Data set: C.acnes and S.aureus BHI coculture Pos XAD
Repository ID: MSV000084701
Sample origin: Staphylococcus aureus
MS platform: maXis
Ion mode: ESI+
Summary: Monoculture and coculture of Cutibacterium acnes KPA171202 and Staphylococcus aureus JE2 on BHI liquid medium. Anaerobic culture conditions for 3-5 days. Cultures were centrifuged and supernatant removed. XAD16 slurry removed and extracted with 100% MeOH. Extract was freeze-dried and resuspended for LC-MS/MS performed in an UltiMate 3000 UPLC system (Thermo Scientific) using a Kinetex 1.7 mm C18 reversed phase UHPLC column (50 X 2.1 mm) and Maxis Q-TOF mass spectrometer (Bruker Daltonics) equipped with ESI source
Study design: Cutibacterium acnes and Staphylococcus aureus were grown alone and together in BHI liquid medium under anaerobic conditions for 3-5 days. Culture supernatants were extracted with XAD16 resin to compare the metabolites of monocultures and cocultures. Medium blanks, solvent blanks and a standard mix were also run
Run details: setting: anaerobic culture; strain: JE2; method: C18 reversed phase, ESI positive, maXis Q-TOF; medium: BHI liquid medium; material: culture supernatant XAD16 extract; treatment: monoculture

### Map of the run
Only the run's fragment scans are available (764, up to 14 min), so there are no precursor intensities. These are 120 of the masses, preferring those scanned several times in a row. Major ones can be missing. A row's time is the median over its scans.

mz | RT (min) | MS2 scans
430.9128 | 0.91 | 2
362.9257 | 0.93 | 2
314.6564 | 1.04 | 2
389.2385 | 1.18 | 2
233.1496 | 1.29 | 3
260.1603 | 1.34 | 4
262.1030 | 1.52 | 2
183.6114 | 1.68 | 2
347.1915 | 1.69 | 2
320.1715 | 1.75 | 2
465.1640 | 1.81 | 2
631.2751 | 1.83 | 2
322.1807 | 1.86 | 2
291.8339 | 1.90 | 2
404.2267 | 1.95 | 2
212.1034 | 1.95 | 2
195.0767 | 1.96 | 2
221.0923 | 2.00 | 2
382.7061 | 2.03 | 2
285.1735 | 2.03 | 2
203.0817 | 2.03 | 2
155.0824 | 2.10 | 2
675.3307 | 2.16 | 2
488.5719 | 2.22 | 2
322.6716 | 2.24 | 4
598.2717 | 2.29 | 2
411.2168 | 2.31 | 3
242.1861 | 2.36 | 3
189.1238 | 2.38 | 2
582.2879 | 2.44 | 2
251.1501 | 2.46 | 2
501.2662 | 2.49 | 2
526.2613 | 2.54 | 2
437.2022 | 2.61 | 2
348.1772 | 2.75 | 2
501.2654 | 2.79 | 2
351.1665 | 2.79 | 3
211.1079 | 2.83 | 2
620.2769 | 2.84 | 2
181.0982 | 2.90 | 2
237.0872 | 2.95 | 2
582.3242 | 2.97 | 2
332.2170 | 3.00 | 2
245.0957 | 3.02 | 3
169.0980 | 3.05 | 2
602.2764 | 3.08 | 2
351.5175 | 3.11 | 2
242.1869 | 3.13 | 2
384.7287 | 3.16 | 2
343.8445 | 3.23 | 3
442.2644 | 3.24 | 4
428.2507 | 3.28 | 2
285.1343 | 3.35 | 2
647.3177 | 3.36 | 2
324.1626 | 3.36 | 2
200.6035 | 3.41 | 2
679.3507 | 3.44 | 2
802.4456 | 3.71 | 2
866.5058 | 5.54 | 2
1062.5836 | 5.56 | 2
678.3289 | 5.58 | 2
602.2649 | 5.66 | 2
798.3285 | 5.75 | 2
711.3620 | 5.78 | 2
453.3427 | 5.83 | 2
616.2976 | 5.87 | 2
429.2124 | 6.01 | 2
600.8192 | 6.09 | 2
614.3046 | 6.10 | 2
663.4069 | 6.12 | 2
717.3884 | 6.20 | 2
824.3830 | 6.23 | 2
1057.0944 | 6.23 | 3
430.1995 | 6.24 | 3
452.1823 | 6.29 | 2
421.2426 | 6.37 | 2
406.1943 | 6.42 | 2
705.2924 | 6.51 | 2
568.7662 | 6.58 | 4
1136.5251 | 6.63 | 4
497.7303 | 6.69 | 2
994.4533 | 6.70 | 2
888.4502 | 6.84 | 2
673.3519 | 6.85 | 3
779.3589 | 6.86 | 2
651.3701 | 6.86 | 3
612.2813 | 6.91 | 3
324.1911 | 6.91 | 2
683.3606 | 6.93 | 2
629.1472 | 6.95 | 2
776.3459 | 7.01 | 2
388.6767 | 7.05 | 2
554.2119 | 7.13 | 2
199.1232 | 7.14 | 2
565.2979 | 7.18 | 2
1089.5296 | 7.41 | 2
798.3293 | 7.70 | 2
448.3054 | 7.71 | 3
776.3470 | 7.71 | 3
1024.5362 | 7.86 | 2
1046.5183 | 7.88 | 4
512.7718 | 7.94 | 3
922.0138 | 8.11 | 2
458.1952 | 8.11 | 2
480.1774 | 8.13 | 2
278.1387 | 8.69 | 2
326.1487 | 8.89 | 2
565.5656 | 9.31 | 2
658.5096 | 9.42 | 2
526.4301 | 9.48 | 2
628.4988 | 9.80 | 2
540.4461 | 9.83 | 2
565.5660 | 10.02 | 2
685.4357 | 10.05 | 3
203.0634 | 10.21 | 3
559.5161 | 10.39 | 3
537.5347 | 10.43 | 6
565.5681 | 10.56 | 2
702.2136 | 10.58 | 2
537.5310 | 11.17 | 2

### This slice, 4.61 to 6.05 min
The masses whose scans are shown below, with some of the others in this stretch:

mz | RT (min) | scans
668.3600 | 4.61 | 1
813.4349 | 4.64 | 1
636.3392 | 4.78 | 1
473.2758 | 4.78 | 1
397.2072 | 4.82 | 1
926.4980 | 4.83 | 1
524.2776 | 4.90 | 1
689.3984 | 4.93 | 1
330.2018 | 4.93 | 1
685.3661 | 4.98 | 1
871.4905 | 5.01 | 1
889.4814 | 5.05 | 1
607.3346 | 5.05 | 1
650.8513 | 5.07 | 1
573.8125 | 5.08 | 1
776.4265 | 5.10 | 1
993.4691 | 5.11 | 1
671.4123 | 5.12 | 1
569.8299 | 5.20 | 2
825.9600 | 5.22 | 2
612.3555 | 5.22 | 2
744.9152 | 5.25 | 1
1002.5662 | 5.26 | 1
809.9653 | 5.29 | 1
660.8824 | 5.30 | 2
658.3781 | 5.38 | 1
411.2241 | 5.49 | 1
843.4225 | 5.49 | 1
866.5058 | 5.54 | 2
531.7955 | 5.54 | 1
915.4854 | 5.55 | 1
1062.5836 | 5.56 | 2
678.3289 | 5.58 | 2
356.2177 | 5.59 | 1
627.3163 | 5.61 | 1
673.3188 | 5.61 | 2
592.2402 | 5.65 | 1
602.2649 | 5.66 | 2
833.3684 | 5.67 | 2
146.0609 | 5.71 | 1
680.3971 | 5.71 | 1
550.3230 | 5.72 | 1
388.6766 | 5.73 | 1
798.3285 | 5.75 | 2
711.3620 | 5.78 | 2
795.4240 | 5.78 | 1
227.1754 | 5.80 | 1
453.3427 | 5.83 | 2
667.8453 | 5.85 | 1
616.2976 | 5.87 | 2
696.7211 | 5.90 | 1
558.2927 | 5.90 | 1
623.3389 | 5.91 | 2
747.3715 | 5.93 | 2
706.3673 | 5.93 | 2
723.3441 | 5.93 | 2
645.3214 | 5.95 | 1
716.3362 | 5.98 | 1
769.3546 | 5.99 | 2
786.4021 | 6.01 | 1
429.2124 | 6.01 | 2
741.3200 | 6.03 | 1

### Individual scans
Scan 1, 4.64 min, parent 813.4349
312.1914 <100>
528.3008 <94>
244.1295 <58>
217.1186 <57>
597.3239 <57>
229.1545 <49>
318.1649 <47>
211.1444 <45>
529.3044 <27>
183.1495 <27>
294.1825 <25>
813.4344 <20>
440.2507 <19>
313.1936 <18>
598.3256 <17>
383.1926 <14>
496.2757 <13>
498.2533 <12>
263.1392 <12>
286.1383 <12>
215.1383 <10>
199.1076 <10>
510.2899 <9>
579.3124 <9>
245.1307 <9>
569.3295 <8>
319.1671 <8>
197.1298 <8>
Ion C36H61N8O13+, likely [M+H]+ of C36H60N8O13; structure open.
Peak assignments: 813.4344 C36H61N8O13+ precursor; 263.1392 C14H19N2O3+; 229.1545 C11H21N2O3+; 215.1383 C10H19N2O3+; 211.1444 C11H19N2O2+; 199.1076 C9H15N2O3+; 183.1495 C10H19N2O+

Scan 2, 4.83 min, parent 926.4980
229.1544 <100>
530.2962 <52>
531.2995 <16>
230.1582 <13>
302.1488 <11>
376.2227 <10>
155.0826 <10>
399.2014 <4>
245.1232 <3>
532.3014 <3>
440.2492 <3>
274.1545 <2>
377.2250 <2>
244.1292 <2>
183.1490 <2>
Ion C45H68N9O12+, likely [M+H]+ of C45H67N9O12; structure open.
Peak assignments: 302.1488 C16H20N3O3+; 229.1544 C11H21N2O3+

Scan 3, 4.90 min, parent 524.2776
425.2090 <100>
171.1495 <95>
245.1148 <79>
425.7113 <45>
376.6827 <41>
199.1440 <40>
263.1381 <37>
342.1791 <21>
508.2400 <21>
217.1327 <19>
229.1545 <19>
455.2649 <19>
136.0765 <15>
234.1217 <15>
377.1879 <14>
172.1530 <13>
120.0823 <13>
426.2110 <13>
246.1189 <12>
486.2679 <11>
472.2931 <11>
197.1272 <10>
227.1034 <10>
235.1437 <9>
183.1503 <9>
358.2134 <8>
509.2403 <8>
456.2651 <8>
Small ions: 171.1495 C9H19N2O+.

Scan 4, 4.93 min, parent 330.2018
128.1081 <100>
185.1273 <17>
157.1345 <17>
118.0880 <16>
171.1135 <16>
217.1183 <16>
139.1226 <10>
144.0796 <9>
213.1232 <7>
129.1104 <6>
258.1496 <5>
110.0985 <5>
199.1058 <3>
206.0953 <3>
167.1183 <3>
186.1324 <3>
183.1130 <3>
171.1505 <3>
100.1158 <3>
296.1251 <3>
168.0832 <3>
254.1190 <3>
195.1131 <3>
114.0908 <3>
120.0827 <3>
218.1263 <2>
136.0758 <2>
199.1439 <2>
Small ions: 139.1226 C8H15N2+.

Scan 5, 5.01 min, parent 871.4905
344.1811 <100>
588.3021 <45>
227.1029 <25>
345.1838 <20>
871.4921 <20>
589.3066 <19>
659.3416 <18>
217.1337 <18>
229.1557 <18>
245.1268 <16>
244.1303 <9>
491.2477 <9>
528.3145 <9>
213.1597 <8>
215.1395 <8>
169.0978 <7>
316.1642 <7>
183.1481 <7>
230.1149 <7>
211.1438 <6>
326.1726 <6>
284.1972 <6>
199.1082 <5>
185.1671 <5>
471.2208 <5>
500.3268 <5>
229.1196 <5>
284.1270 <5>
Ion C43H67N8O11+, likely [M+H]+ of C43H66N8O11; structure open.
Peak assignments: 871.4921 C43H67N8O11+ precursor; 316.1642 C17H22N3O3+; 284.1270 C17H18NO3+; 245.1268 C14H17N2O2+; 244.1303 C11H14N7+; 230.1149 C10H12N7+; 229.1557 C14H19N3+•; 229.1196 C11H13N6+; 217.1337 C13H17N2O+; 215.1395 C10H19N2O3+; 213.1597 C11H21N2O2+; 211.1438 C11H19N2O2+; 199.1082 C9H15N2O3+; 183.1481 C10H19N2O+

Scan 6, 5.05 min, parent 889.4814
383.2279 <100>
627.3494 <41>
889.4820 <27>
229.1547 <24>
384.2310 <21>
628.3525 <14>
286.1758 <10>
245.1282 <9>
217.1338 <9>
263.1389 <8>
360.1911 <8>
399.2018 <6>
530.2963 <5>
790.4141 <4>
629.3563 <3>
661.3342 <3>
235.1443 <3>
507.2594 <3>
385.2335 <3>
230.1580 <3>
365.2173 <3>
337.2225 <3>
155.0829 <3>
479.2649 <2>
Tentatively CCC(C)C(NC(=O)C1CCCN1C(=O)CNC(=O)C1CCCN1C(=O)C(Cc1ccccc1)NC(=O)C1CCCN1C(=O)C(Cc1ccc(O)cc1)NC(=O)C(N)C(C)C)C(=O)O or a related isomer (C46H64N8O10, [M+H]+). Class: Carboxylic acids and derivatives.
Peak assignments: 889.4820 C46H65N8O10+ precursor; 263.1389 C14H19N2O3+; 245.1282 C14H17N2O2+; 229.1547 C11H21N2O3+; 217.1338 C13H17N2O+
Possible structures for C46H64N8O10 [M+H]+ (probability): CCC(C)C(NC(=O)C1CCCN1C(=O)CNC(=O)C1CCCN1C(=O)C(Cc1ccccc1)NC(=O)C1CCCN1C(=O)C(Cc1ccc(O)cc1)NC(=O)C(N)C(C)C)C(=O)O (0.38); something else (0.62)

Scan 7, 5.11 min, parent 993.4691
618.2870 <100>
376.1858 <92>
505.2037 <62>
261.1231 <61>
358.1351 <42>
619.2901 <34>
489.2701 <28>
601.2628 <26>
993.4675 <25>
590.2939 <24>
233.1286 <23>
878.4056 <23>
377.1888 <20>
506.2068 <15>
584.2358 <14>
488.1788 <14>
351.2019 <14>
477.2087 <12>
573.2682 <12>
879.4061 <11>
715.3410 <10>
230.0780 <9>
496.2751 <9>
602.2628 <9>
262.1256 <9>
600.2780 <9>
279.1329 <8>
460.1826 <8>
Ion C47H65N10O14+, likely [M+H]+ of C47H64N10O14; structure open.
Peak assignments: 993.4675 C47H65N10O14+ precursor; 261.1231 C14H17N2O3+; 233.1286 C13H17N2O2+; 230.0780 C9H8N7O+

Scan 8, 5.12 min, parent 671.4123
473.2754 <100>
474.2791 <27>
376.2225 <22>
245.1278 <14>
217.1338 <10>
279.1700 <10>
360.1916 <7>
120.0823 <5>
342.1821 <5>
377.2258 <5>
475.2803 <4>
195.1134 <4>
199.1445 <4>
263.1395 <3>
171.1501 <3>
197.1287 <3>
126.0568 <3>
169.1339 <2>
Tentatively CC(C)CC(NC(=O)C(Cc1ccccc1)NC(=O)C1CCCN1C(=O)C1CCCN1C(=O)C(NC(=O)C(N)C(C)C)C(C)C)C(=O)O or a related isomer (C35H54N6O7, [M+H]+). Class: Polypeptides.
Peak assignments: 473.2754 C25H37N4O5+; 376.2225 C20H30N3O4+; 360.1916 C19H26N3O4+; 279.1700 C15H23N2O3+; 245.1278 C14H17N2O2+; 217.1338 C13H17N2O+; 199.1445 C10H19N2O2+; 195.1134 C10H15N2O2+

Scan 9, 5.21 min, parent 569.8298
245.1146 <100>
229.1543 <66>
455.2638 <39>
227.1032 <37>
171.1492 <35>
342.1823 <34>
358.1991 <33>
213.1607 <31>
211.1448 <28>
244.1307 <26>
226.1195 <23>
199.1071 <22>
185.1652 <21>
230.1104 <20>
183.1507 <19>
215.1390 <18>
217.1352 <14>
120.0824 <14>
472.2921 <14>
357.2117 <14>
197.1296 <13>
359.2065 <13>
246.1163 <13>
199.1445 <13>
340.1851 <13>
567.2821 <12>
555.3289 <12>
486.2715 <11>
Small ions: 171.1492 C9H19N2O+.

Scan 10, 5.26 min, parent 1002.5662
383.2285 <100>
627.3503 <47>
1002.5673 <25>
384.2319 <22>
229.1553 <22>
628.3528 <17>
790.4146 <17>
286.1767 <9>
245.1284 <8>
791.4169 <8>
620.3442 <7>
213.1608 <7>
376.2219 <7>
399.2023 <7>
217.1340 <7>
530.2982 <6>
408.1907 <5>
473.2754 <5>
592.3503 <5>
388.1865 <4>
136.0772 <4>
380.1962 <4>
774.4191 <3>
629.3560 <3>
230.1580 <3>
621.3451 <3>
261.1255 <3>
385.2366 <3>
Ion C52H76N9O11+, likely [M+H]+ of C52H75N9O11; structure open.
Peak assignments: 1002.5673 C52H76N9O11+ precursor; 380.1962 C22H26N3O3+; 245.1284 C14H17N2O2+; 229.1553 C11H21N2O3+; 217.1340 C13H17N2O+

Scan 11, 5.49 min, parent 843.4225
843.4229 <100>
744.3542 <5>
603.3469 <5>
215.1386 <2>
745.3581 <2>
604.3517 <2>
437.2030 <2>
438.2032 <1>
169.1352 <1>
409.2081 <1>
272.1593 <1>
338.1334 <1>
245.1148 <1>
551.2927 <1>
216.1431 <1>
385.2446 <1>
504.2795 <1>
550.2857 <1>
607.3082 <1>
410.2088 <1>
Ion C38H60N8NaO12+, likely [M+Na]+ of C38H60N8O12; structure open. Another ion of the same compound would help confirm this.

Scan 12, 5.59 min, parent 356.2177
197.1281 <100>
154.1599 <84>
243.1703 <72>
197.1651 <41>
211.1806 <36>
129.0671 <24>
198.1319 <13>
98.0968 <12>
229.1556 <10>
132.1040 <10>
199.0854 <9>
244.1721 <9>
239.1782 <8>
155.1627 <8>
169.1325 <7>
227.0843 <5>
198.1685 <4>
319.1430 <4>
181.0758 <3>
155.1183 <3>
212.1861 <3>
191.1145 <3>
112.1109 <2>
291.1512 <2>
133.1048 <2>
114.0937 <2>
Best ion formula, uncertain: C17H30N3O5+.
Peak assignments: 243.1703 C12H23N2O3+; 229.1556 C14H19N3+•; 211.1806 C12H23N2O+; 197.1651 C11H21N2O+; 197.1281 C10H17N2O2+; 169.1325 C9H17N2O+; 98.0968 C6H12N+

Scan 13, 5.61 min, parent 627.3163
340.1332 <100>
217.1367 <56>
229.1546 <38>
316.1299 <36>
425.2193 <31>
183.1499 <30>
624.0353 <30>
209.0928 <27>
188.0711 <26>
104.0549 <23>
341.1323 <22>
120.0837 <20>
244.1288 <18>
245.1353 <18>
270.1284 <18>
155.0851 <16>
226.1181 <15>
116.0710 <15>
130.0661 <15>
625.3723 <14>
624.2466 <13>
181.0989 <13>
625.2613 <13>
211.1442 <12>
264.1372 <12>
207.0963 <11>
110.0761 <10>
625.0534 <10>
Small ions: 155.0851 C12H11+, 116.0710 C5H10NO2+.

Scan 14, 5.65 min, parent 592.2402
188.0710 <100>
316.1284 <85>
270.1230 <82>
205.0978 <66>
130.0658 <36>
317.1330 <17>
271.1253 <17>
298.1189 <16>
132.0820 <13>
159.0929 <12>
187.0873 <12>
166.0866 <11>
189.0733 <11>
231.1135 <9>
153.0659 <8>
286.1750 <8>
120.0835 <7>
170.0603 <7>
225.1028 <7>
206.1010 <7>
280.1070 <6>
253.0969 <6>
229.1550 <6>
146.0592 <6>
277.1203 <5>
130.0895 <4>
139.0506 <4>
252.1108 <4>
Best ion formula, uncertain: C30H34N5O8+.
Peak assignments: 316.1284 C16H18N3O4+; 286.1750 C13H24N3O4+; 280.1070 C16H14N3O2+; 277.1203 C19H17O2+; 270.1230 C15H16N3O2+; 253.0969 C15H13N2O2+; 231.1135 C13H15N2O2+; 229.1550 C11H21N2O3+; 225.1028 C14H13N2O+; 205.0978 C11H13N2O2+; 188.0710 C11H10NO2+; 170.0603 C11H8NO+; 166.0866 C9H12NO2+; 153.0659 C7H9N2O2+; 146.0592 C9H8NO+
Possible structures (probability): O=C(O)CCC(NC(=O)C(Cc1c[nH]c2ccccc12)NC(=O)C1CCC(=O)N1)C(=O)NC(Cc1ccccc1)C(=O)O as [M+H]+ (in silico) (0.06); NC(CCC(=O)O)C(=O)NC(Cc1c[nH]c2ccccc12)C(=O)NC(CCC(=O)O)C(=O)NC(Cc1ccccc1)C(=O)O as [M+H-H2O]+ (in silico) (0.04); something else (0.90)

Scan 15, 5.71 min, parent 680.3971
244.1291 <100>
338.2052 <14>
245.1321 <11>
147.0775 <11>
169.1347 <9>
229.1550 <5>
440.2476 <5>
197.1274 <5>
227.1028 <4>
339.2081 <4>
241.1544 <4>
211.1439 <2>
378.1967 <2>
Ion C32H54N7O9+, likely [M+H]+ of C32H53N7O9; structure open.
Peak assignments: 338.2052 C17H28N3O4+; 229.1550 C11H21N2O3+; 197.1274 C10H17N2O2+

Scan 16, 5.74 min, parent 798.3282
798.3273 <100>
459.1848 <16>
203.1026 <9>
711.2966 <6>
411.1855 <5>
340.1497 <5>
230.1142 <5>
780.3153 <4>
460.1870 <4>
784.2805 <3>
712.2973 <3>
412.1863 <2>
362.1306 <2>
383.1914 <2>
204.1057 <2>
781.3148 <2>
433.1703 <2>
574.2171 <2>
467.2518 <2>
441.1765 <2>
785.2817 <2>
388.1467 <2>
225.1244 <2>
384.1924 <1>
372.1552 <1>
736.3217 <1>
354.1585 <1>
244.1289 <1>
Best ion formula, uncertain: C35H49N7NaO13+.
Peak assignments: 798.3273 C35H49N7NaO13+ precursor; 780.3153 C35H47N7NaO12+; 225.1244 C14H18NaO+

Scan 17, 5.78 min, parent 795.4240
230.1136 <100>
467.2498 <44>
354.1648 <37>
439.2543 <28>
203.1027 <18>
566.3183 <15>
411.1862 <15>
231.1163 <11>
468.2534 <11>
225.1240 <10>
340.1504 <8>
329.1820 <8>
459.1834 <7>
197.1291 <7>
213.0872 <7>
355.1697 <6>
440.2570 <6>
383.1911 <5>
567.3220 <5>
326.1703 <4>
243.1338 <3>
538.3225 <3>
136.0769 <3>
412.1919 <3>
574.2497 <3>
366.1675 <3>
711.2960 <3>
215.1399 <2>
Ion C36H59N8O12+, likely [M+H]+ of C36H58N8O12; structure open.
Peak assignments: 225.1240 C11H17N2O3+
Possible structures for C36H58N8O12 [M+H]+ (probability): CCC(C)C(NC(=O)C(CCC(=O)O)NC(=O)C(CC(C)C)NC(=O)C1CCC(=O)N1)C(=O)NC(C(=O)N1CCCC1C(=O)NC(CC(N)=O)C(=O)O)C(C)C (in silico) (0.08); CCC(C)C(NC(=O)C1CCC(=O)N1)C(=O)NC(CCC(=O)O)C(=O)NC(C(=O)NC(C(=O)N1CCCC1C(=O)NC(CC(N)=O)C(=O)O)C(C)C)C(C)CC (in silico) (0.03); something else (0.89)

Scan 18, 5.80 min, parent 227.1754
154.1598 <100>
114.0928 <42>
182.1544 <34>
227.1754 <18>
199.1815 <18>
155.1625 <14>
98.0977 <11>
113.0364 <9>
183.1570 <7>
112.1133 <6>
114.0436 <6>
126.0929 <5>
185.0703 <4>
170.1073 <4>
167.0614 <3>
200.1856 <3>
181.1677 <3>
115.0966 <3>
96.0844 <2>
Best ion formula, uncertain: C12H23N2O2+. This spectrum alone may not be enough to confirm it.

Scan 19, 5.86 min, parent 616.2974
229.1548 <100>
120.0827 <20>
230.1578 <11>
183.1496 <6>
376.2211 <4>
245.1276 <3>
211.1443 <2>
Ion C30H42N5O9+, likely [M+H]+ of C30H41N5O9; structure open.
Peak assignments: 229.1548 C11H21N2O3+; 183.1496 C10H19N2O+
Possible structures for C30H41N5O9 [M+H]+ (probability): CCC(C)C(NC(=O)C1CCCN1C(=O)C(Cc1ccccc1)NC(=O)C(CCC(=O)O)NC(=O)C1CCC(=O)N1)C(=O)O (in silico) (0.07); CC(C)CC(NC(=O)C1CCCN1C(=O)C(Cc1ccccc1)NC(=O)C(CCC(=O)O)NC(=O)C1CCC(=O)N1)C(=O)O (in silico) (0.04); something else (0.89)

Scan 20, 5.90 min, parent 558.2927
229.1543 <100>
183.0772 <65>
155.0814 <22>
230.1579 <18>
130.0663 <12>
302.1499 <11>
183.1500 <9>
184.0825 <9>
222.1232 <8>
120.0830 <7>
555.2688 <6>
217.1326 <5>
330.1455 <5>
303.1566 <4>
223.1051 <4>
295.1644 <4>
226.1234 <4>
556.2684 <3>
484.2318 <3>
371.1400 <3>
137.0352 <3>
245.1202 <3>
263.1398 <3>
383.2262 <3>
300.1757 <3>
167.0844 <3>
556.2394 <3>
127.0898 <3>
Ion C28H40N5O7+, likely [M+H]+ of C28H39N5O7; structure open.
Peak assignments: 302.1499 C16H20N3O3+; 229.1543 C11H21N2O3+; 222.1232 C11H16N3O2+; 217.1326 C13H17N2O+; 155.0814 C7H11N2O2+

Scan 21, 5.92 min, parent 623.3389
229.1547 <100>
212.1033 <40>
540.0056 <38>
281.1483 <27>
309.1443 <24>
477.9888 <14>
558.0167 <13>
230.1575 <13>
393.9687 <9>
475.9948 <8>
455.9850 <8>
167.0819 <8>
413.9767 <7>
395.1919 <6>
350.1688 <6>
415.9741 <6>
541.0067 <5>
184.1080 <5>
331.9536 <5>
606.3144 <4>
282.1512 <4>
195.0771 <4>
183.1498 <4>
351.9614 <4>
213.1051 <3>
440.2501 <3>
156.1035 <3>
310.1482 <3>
Best ion formula, uncertain: C29H47N6O9+.
Peak assignments: 606.3144 C29H44N5O9+; 395.1919 C18H27N4O6+; 350.1688 C17H24N3O5+; 229.1547 C11H21N2O3+; 212.1033 C9H14N3O3+; 184.1080 C8H14N3O2+; 167.0819 C8H11N2O2+

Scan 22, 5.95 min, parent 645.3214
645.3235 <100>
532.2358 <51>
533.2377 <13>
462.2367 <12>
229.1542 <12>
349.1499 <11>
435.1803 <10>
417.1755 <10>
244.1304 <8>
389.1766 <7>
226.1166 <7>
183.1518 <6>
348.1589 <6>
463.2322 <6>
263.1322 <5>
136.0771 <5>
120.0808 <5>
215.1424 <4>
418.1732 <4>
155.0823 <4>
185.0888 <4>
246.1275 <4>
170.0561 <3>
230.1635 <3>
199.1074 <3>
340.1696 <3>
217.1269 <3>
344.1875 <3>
Ion C29H46N6NaO9+, likely [M+Na]+ of C29H46N6O9; structure open.
Peak assignments: 645.3235 C29H46N6NaO9+ precursor; 348.1589 C22H22NO3+; 263.1322 C7H20N4NaO5+; 246.1275 C18H16N+; 244.1304 C13H19NNaO2+; 217.1269 C6H18N4NaO3+; 215.1424 C15H19O+; 185.0888 C6H14N2NaO3+; 120.0808 C8H10N+

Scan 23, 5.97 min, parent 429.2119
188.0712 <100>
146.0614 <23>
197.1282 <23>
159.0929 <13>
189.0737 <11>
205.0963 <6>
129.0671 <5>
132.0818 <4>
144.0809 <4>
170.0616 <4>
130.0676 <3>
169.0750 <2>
Best ion formula, uncertain: C22H29N4O5+. A better scan would help confirm this.

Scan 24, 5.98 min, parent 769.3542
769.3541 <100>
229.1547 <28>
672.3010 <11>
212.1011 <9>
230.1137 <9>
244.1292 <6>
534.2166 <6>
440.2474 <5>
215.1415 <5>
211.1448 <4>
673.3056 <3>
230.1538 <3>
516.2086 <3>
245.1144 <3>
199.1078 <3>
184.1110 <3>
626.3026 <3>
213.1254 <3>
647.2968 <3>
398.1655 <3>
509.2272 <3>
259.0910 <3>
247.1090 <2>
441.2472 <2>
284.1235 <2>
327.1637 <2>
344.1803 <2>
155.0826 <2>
Ion C39H50N6NaO9+, likely [M+Na]+ of C39H50N6O9; structure open. Another ion of the same compound would help confirm this.
Peak assignments: 769.3541 C39H50N6NaO9+ precursor; 247.1090 C16H16NaO+; 230.1538 C15H20NO+; 215.1415 C15H19O+; 184.1110 C13H14N+

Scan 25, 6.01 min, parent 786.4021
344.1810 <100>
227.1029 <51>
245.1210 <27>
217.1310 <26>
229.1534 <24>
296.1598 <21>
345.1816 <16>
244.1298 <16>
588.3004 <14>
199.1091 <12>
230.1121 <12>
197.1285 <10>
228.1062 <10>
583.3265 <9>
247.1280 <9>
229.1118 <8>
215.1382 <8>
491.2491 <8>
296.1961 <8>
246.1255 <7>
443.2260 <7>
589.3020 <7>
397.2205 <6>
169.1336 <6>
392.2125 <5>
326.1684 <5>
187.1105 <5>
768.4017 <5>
Ion C38H56N7O11+, likely [M+H]+ of C38H55N7O11; structure open.
Peak assignments: 296.1961 C15H26N3O3+; 230.1121 C9H16N3O4+; 229.1534 C11H21N2O3+; 215.1382 C10H19N2O3+; 199.1091 C12H13N3+•; 197.1285 C10H17N2O2+; 187.1105 C13H15O+; 169.1336 C9H17N2O+

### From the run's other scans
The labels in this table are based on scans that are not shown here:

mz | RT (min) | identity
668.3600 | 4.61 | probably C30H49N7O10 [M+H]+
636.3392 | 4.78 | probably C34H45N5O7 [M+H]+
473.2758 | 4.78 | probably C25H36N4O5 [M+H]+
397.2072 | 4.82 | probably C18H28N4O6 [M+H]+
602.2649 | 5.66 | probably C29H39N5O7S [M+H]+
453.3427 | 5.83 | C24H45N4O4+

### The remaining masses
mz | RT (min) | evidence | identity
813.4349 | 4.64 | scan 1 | probably C36H60N8O13 [M+H]+
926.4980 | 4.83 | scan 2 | probably C45H67N9O12 [M+H]+
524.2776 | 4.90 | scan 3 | unlabelled
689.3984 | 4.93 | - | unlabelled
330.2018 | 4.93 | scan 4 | unlabelled
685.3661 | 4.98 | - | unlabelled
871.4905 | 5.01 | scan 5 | probably C43H66N8O11 [M+H]+
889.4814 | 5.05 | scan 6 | tentatively CCC(C)C(NC(=O)C1CCCN1C(=O)CNC(=O)C1CCCN1C(=O)C(Cc1ccccc1)NC(=O)C1CCCN1C(=O)C(Cc1ccc(O)cc1)NC(=O)C(N)C(C)C)C(=O)O or an isomer, C46H64N8O10 [M+H]+
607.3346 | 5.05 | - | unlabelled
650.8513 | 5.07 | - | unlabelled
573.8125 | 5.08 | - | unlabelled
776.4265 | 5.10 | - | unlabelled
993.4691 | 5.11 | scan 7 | probably C47H64N10O14 [M+H]+
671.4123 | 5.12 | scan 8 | tentatively CC(C)CC(NC(=O)C(Cc1ccccc1)NC(=O)C1CCCN1C(=O)C1CCCN1C(=O)C(NC(=O)C(N)C(C)C)C(C)C)C(=O)O or an isomer, C35H54N6O7 [M+H]+
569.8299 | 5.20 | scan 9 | unlabelled
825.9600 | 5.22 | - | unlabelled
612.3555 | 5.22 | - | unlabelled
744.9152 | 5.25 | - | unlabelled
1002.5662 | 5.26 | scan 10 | probably C52H75N9O11 [M+H]+
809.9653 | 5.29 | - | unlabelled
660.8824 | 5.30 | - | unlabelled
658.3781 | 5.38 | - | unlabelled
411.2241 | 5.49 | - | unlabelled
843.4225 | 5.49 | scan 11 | probably C38H60N8O12 [M+Na]+
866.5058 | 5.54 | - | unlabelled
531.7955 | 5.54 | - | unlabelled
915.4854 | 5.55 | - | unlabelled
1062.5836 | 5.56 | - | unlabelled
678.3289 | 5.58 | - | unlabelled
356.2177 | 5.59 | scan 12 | tentatively C17H30N3O5+
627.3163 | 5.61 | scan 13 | unlabelled
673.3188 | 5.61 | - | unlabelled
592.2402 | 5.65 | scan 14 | tentatively C30H34N5O8+
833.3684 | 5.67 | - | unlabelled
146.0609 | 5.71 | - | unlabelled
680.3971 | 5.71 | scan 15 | probably C32H53N7O9 [M+H]+
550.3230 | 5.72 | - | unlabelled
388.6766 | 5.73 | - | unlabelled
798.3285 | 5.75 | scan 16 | tentatively C35H49N7NaO13+
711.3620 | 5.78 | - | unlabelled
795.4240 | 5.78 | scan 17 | probably C36H58N8O12 [M+H]+
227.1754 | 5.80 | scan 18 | tentatively C12H23N2O2+
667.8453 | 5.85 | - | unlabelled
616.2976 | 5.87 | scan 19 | probably C30H41N5O9 [M+H]+
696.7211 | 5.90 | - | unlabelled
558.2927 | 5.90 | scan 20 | probably C28H39N5O7 [M+H]+
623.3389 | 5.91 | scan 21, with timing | probably [M+H]+ of the molecule that gives 645.3214 (C29H46N6O9)
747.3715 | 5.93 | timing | probably [M+H]+ of the molecule that gives 769.3546 (C39H50N6O9)
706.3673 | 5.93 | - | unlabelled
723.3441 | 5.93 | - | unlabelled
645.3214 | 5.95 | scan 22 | probably C29H46N6O9 [M+Na]+
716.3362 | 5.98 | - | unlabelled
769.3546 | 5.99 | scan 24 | probably C39H50N6O9 [M+Na]+
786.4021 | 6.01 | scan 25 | probably C38H55N7O11 [M+H]+
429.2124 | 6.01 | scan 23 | tentatively C22H29N4O5+
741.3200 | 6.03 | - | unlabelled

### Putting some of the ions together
- At 5.95 min, 2 masses probably come from one molecule, C29H46N6O9: 645.3214 [M+Na]+ and 623.3389 [M+H]+.
- At 5.99 min, 2 masses probably come from one molecule, C39H50N6O9: 769.3546 [M+Na]+ and 747.3715 [M+H]+.